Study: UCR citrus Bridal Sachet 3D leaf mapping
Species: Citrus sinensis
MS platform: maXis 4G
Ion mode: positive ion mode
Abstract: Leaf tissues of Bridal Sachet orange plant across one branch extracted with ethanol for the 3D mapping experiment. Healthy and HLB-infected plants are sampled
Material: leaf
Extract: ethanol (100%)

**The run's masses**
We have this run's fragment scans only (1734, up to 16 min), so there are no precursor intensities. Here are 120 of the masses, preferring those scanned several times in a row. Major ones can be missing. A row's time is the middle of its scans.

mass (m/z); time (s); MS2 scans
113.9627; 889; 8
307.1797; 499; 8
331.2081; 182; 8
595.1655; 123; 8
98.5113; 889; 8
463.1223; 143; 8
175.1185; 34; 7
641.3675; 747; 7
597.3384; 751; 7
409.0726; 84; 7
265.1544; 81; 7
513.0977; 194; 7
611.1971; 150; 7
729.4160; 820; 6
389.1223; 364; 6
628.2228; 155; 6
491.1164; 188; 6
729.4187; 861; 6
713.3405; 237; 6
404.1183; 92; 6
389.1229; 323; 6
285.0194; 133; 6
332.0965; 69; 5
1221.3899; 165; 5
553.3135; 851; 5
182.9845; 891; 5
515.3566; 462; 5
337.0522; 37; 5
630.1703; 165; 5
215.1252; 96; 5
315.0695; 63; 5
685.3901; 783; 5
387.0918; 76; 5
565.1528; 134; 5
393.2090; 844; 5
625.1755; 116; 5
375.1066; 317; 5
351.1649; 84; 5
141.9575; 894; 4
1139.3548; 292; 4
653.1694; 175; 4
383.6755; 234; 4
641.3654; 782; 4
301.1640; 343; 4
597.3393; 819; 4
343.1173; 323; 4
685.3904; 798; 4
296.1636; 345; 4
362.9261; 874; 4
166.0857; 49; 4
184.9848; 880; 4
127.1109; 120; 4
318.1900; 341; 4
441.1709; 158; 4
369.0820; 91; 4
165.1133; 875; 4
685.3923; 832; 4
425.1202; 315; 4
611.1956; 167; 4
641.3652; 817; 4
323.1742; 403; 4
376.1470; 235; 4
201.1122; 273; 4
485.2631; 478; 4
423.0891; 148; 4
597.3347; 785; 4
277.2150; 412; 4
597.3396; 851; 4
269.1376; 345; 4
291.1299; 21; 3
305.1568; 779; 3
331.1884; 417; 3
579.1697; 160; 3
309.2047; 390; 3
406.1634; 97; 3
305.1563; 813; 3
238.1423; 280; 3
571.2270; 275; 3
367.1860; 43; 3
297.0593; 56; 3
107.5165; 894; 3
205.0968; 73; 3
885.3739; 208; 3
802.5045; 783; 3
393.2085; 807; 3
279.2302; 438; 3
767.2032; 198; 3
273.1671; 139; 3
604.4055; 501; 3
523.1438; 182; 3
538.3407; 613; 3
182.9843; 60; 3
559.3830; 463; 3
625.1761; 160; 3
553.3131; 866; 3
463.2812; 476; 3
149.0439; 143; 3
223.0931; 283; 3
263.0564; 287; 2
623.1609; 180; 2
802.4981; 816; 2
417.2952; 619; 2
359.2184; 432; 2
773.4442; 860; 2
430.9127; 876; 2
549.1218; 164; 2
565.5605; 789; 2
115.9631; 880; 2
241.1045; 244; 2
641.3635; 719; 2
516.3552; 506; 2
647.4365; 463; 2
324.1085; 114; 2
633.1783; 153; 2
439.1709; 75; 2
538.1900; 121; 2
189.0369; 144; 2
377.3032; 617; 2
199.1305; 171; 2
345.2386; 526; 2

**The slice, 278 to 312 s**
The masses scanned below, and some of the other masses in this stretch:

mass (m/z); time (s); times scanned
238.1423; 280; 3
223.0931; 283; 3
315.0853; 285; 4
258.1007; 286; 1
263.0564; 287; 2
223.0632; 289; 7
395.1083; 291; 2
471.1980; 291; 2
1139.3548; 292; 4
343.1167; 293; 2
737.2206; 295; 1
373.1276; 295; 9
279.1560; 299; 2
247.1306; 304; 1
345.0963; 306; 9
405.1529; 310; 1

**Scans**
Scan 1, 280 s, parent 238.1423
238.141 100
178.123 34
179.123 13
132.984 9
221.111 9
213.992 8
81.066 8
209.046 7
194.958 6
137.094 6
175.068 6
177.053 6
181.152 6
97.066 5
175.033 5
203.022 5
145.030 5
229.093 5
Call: The ion is C13H20NO3+. A better scan would help confirm this.

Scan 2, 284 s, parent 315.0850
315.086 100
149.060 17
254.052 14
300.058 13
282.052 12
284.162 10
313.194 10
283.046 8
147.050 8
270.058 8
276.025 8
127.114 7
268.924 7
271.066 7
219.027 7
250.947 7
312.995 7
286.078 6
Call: Tentative composition C17H15O6+.

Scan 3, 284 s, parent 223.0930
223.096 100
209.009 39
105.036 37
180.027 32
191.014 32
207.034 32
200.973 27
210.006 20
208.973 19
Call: Reads as siloxane background ion. A better scan would help confirm this. (p = 0.93)

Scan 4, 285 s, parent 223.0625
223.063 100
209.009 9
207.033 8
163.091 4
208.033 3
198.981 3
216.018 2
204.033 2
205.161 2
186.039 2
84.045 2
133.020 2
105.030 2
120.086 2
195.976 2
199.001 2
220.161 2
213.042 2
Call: Reads as siloxane background ion. A better scan would help confirm this. (p = 0.93)

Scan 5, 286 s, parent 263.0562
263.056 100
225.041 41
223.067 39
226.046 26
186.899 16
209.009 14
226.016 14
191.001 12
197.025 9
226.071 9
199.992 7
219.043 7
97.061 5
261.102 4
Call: Reads as siloxane background ion. A better scan would help confirm this. (p = 0.93)

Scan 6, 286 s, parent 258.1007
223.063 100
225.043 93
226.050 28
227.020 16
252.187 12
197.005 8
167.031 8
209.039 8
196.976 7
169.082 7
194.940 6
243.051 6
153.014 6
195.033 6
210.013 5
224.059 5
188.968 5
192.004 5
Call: Reads as siloxane background ion. (p = 0.95)

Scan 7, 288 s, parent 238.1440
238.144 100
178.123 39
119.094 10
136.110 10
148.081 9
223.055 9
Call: Tentative composition C13H20NO3+. (p = 0.76).
Peak formulas, by exact mass:
- 136.110: C9H14N+
- 178.123: C11H16NO+ (loss of C2H4O2)
- 238.144: C13H20NO3+ (precursor)
Possible structures for C13H19NO3 [M+H]+ (probability):
- (3-acetyl-5-ethyl-1,4-dimethylpyrrol-2-yl)methyl acetate, CCc1c(C)c(C(C)=O)c(COC(C)=O)n1C (0.13)
- something else (0.87)

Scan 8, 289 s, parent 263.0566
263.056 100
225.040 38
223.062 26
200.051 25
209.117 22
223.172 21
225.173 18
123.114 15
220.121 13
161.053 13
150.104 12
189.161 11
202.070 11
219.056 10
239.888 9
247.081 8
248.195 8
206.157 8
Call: Reads as siloxane background ion. A better scan would help confirm this. (p = 0.93)

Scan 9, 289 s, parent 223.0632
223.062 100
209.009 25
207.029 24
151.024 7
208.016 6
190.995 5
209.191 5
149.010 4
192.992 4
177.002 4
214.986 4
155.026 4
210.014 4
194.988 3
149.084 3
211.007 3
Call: Reads as metal adduct ion. (p = 0.72)

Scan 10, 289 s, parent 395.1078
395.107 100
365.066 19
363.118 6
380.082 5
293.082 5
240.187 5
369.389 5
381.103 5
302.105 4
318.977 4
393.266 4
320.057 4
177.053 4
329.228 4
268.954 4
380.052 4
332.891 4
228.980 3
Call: The ion is C20H20NaO7+. A better scan would help confirm this.

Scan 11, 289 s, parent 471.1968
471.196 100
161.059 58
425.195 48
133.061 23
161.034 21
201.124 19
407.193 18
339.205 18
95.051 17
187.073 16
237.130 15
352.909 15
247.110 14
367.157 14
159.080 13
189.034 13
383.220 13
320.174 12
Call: Tentatively Limonin, CC1(C)OC2CC(=O)OCC23C1CC(=O)C1(C)C3CCC2(C)C(c3ccoc3)OC(=O)C3OC321 (C26H30O8, [M+H]+).

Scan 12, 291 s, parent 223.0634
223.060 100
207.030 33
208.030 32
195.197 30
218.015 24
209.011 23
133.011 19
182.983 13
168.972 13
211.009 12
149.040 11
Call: Reads as siloxane background ion. A better scan would help confirm this. (p = 0.93)

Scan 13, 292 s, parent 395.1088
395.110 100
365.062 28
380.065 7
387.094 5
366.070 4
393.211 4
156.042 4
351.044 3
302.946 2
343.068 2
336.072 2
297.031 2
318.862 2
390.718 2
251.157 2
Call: Likely formula C20H20O7 ([M+Na]+, ion C20H20NaO7+). A better scan would help confirm this. (p = 0.78).
Peak formulas, by exact mass:
- 351.044: C17H12NaO7+ (loss of C3H8)
- 365.062: C18H14NaO7+ (loss of C2H6)
- 395.110: C20H20NaO7+ (precursor)

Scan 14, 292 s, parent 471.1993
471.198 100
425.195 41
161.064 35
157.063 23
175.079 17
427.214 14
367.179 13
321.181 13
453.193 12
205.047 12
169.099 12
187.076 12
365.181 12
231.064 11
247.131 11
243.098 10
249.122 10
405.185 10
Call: Tentatively Limonin, CC1(C)OC2CC(=O)OCC23C1CC(=O)C1(C)C3CCC2(C)C(c3ccoc3)OC(=O)C3OC321 (C26H30O8, [M+H]+).

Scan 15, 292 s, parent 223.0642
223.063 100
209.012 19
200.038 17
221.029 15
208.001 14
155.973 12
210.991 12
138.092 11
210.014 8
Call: Reads as siloxane background ion. A better scan would help confirm this. (p = 0.93)

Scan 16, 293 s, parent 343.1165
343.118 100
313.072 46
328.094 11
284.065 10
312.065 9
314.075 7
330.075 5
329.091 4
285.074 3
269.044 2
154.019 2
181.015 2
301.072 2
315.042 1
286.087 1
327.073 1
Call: Likely 6-Demethoxytangeretin, COc1ccc(-c2cc(=O)c3c(OC)cc(OC)c(OC)c3o2)cc1 or a close isomer (C19H18O6, [M+H]+). (p = 0.84). Likely class: Flavonoids.
Peak formulas, by exact mass:
- 269.044: C15H9O5+ (loss of C4H10O)
- 285.074: C16H13O5+ (loss of C3H6O)
- 313.072: C17H13O6+ (loss of C2H6)
- 343.118: C19H19O6+ (precursor)
Possible structures for C19H18O6 [M+H]+ (probability):
- 6-Demethoxytangeretin, COc1ccc(-c2cc(=O)c3c(OC)cc(OC)c(OC)c3o2)cc1 (0.23)
- Scutellarein tetramethyl ether, COc1ccc(-c2cc(=O)c3c(OC)c(OC)c(OC)cc3o2)cc1 (0.11)
- COc1ccc(-c2coc3c(OC)c(OC)cc(OC)c3c2=O)cc1 (0.04)
- something else (0.62)

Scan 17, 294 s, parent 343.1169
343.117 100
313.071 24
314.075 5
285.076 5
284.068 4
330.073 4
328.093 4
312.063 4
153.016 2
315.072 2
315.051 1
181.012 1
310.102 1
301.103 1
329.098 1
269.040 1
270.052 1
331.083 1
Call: Likely 6-Demethoxytangeretin, COc1ccc(-c2cc(=O)c3c(OC)cc(OC)c(OC)c3o2)cc1 or a close isomer (C19H18O6, [M+H]+). (p = 0.87). Likely class: Flavonoids.
Peak formulas, by exact mass:
- 181.012: C8H5O5+
- 285.076: C16H13O5+ (loss of C3H6O)
- 313.071: C17H13O6+ (loss of C2H6)
- 343.117: C19H19O6+ (precursor)
Possible structures for C19H18O6 [M+H]+ (probability):
- 6-Demethoxytangeretin, COc1ccc(-c2cc(=O)c3c(OC)cc(OC)c(OC)c3o2)cc1 (0.23)
- Scutellarein tetramethyl ether, COc1ccc(-c2cc(=O)c3c(OC)c(OC)c(OC)cc3o2)cc1 (0.11)
- COc1ccc(-c2coc3c(OC)c(OC)cc(OC)c3c2=O)cc1 (0.04)
- something else (0.62)

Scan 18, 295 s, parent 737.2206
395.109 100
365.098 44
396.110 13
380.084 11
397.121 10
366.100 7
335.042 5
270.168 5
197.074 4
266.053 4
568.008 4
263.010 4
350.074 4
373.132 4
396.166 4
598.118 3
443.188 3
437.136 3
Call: Tentative composition C32H42NaO18+. A better scan would help confirm this. (p = 0.81).
Peak formulas, by exact mass:
- 335.042: C8H15O14+

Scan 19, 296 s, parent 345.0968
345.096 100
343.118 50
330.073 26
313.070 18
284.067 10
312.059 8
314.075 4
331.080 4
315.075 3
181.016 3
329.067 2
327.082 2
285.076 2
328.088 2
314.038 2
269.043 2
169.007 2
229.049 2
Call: The ion is C18H17O7+. (p = 1.00). Likely class: Flavonoids.
Peak formulas, by exact mass:
- 269.043: C15H9O5+ (loss of C3H8O2)
- 285.076: C16H13O5+ (loss of C2H4O2)
- 313.070: C17H13O6+ (loss of CH4O)
- 327.082: C18H15O6+ (loss of H2O)
- 329.067: C17H13O7+ (loss of CH4)
- 331.080: C17H15O7+ (loss of CH2)
- 345.096: C18H17O7+ (precursor)

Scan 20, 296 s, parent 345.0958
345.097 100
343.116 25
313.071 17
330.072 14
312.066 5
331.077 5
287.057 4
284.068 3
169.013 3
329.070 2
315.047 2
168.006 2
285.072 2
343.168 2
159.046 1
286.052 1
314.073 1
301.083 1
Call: The ion is C18H17O7+. (p = 1.00). Likely class: Flavonoids.
Peak formulas, by exact mass:
- 169.013: C7H5O5+
- 285.072: C16H13O5+ (loss of C2H4O2)
- 313.071: C17H13O6+ (loss of CH4O)
- 315.047: C16H11O7+ (loss of C2H6)
- 345.097: C18H17O7+ (precursor)

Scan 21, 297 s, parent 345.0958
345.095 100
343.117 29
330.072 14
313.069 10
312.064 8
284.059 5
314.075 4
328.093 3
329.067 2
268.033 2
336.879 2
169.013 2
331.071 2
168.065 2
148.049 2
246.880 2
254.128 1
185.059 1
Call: Tentative composition C18H17O7+. (p = 0.68).
Peak formulas, by exact mass:
- 169.013: C7H5O5+
- 185.059: C12H9O2+
- 313.069: C17H13O6+ (loss of CH4O)
- 329.067: C17H13O7+ (loss of CH4)
- 345.095: C18H17O7+ (precursor)

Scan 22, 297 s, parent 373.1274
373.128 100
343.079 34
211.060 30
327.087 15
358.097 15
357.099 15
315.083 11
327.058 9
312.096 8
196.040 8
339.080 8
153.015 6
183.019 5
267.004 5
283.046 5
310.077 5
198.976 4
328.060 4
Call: Elutes with scan 13, and the two masses fit one molecule, C20H20O7, as [M+Na]+ there and [M+H]+ here. [M+H]+ of C20H20O7; a weak lead is Sinensetin, COc1ccc(-c2cc(=O)c3c(OC)c(OC)c(OC)cc3o2)cc1OC or something close to it. (p = 0.58). Likely class: Flavonoids.
Peak formulas, by exact mass:
- 211.060: C10H11O5+
- 315.083: C17H15O6+ (loss of C3H6O)
- 327.087: C18H15O6+ (loss of C2H6O)
- 343.079: C18H15O7+ (loss of C2H6)
- 357.099: C19H17O7+ (loss of CH4)
- 373.128: C20H21O7+ (precursor)

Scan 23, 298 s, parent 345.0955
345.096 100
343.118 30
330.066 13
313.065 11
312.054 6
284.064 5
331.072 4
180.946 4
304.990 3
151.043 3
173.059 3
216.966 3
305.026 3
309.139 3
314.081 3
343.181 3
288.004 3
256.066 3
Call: The ion is C18H17O7+. A better scan would help confirm this.

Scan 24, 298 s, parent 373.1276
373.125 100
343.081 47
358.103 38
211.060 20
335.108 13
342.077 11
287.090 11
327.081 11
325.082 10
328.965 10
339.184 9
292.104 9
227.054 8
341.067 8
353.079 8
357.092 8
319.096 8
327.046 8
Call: Elutes with scan 13, and the two masses fit one molecule, C20H20O7, as [M+Na]+ there and [M+H]+ here. That would make the ion C20H21O7+.
Peak formulas, by exact mass:
- 211.060: C10H11O5+
- 227.054: C10H11O6+
- 287.090: C16H15O5+ (loss of C4H6O2)
- 319.096: C20H15O4+ (loss of 3 H2O)
- 335.108: C17H19O7+ (loss of C3H2)
- 343.081: C18H15O7+ (loss of C2H6)
- 373.125: C20H21O7+ (precursor)

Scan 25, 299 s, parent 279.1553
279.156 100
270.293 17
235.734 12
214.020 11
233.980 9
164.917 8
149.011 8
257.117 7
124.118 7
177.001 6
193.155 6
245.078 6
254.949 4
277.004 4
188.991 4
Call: Tentative composition C14H24NaO4+. This ion alone may not settle the call.

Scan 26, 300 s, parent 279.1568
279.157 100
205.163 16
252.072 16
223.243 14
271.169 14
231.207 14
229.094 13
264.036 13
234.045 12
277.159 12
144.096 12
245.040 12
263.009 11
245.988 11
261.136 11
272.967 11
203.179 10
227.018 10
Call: Tentative composition C14H24NaO4+. This ion alone may not settle the call. Much of the strong signal is not assigned to this ion.

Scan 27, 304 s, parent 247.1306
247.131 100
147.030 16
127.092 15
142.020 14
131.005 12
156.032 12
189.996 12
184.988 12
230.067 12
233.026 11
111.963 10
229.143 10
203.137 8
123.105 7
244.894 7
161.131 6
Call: Tentative composition C13H20NaO3+. This ion alone may not settle the call. Much of the strong signal is not assigned to this ion.

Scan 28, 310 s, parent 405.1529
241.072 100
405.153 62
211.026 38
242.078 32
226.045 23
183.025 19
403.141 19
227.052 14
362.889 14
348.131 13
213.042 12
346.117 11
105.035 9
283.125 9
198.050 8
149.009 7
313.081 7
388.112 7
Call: The ion is C21H25O8+. A better scan would help confirm this.

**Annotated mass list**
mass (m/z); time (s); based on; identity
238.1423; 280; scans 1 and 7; probably C13H20NO3+
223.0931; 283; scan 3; probably a siloxane background ion
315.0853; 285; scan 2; tentatively C17H15O6+
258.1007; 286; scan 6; probably a siloxane background ion
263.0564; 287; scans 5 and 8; probably a siloxane background ion
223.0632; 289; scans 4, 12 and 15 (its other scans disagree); probably a siloxane background ion
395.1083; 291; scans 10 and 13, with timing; probably [M+Na]+ of the molecule that gives 373.1276 (tentatively Sinensetin or an isomer)
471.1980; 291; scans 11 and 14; tentatively Limonin, C26H30O8 [M+H]+
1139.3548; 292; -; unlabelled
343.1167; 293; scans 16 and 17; likely 6-Demethoxytangeretin or an isomer, C19H18O6 [M+H]+
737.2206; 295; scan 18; tentatively C32H42NaO18+
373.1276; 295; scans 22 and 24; tentatively Sinensetin or an isomer, C20H20O7 [M+H]+
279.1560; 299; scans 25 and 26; tentatively C14H24NaO4+
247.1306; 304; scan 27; tentatively C13H20NaO3+ (the spectrum may be mixed)
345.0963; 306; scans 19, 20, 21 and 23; C18H17O7+
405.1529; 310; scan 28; probably C21H25O8+

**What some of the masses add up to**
- At 295 s, 2 masses probably come from one molecule, tentatively Sinensetin or an isomer (C20H20O7): 373.1276 [M+H]+ and 395.1083 [M+Na]+.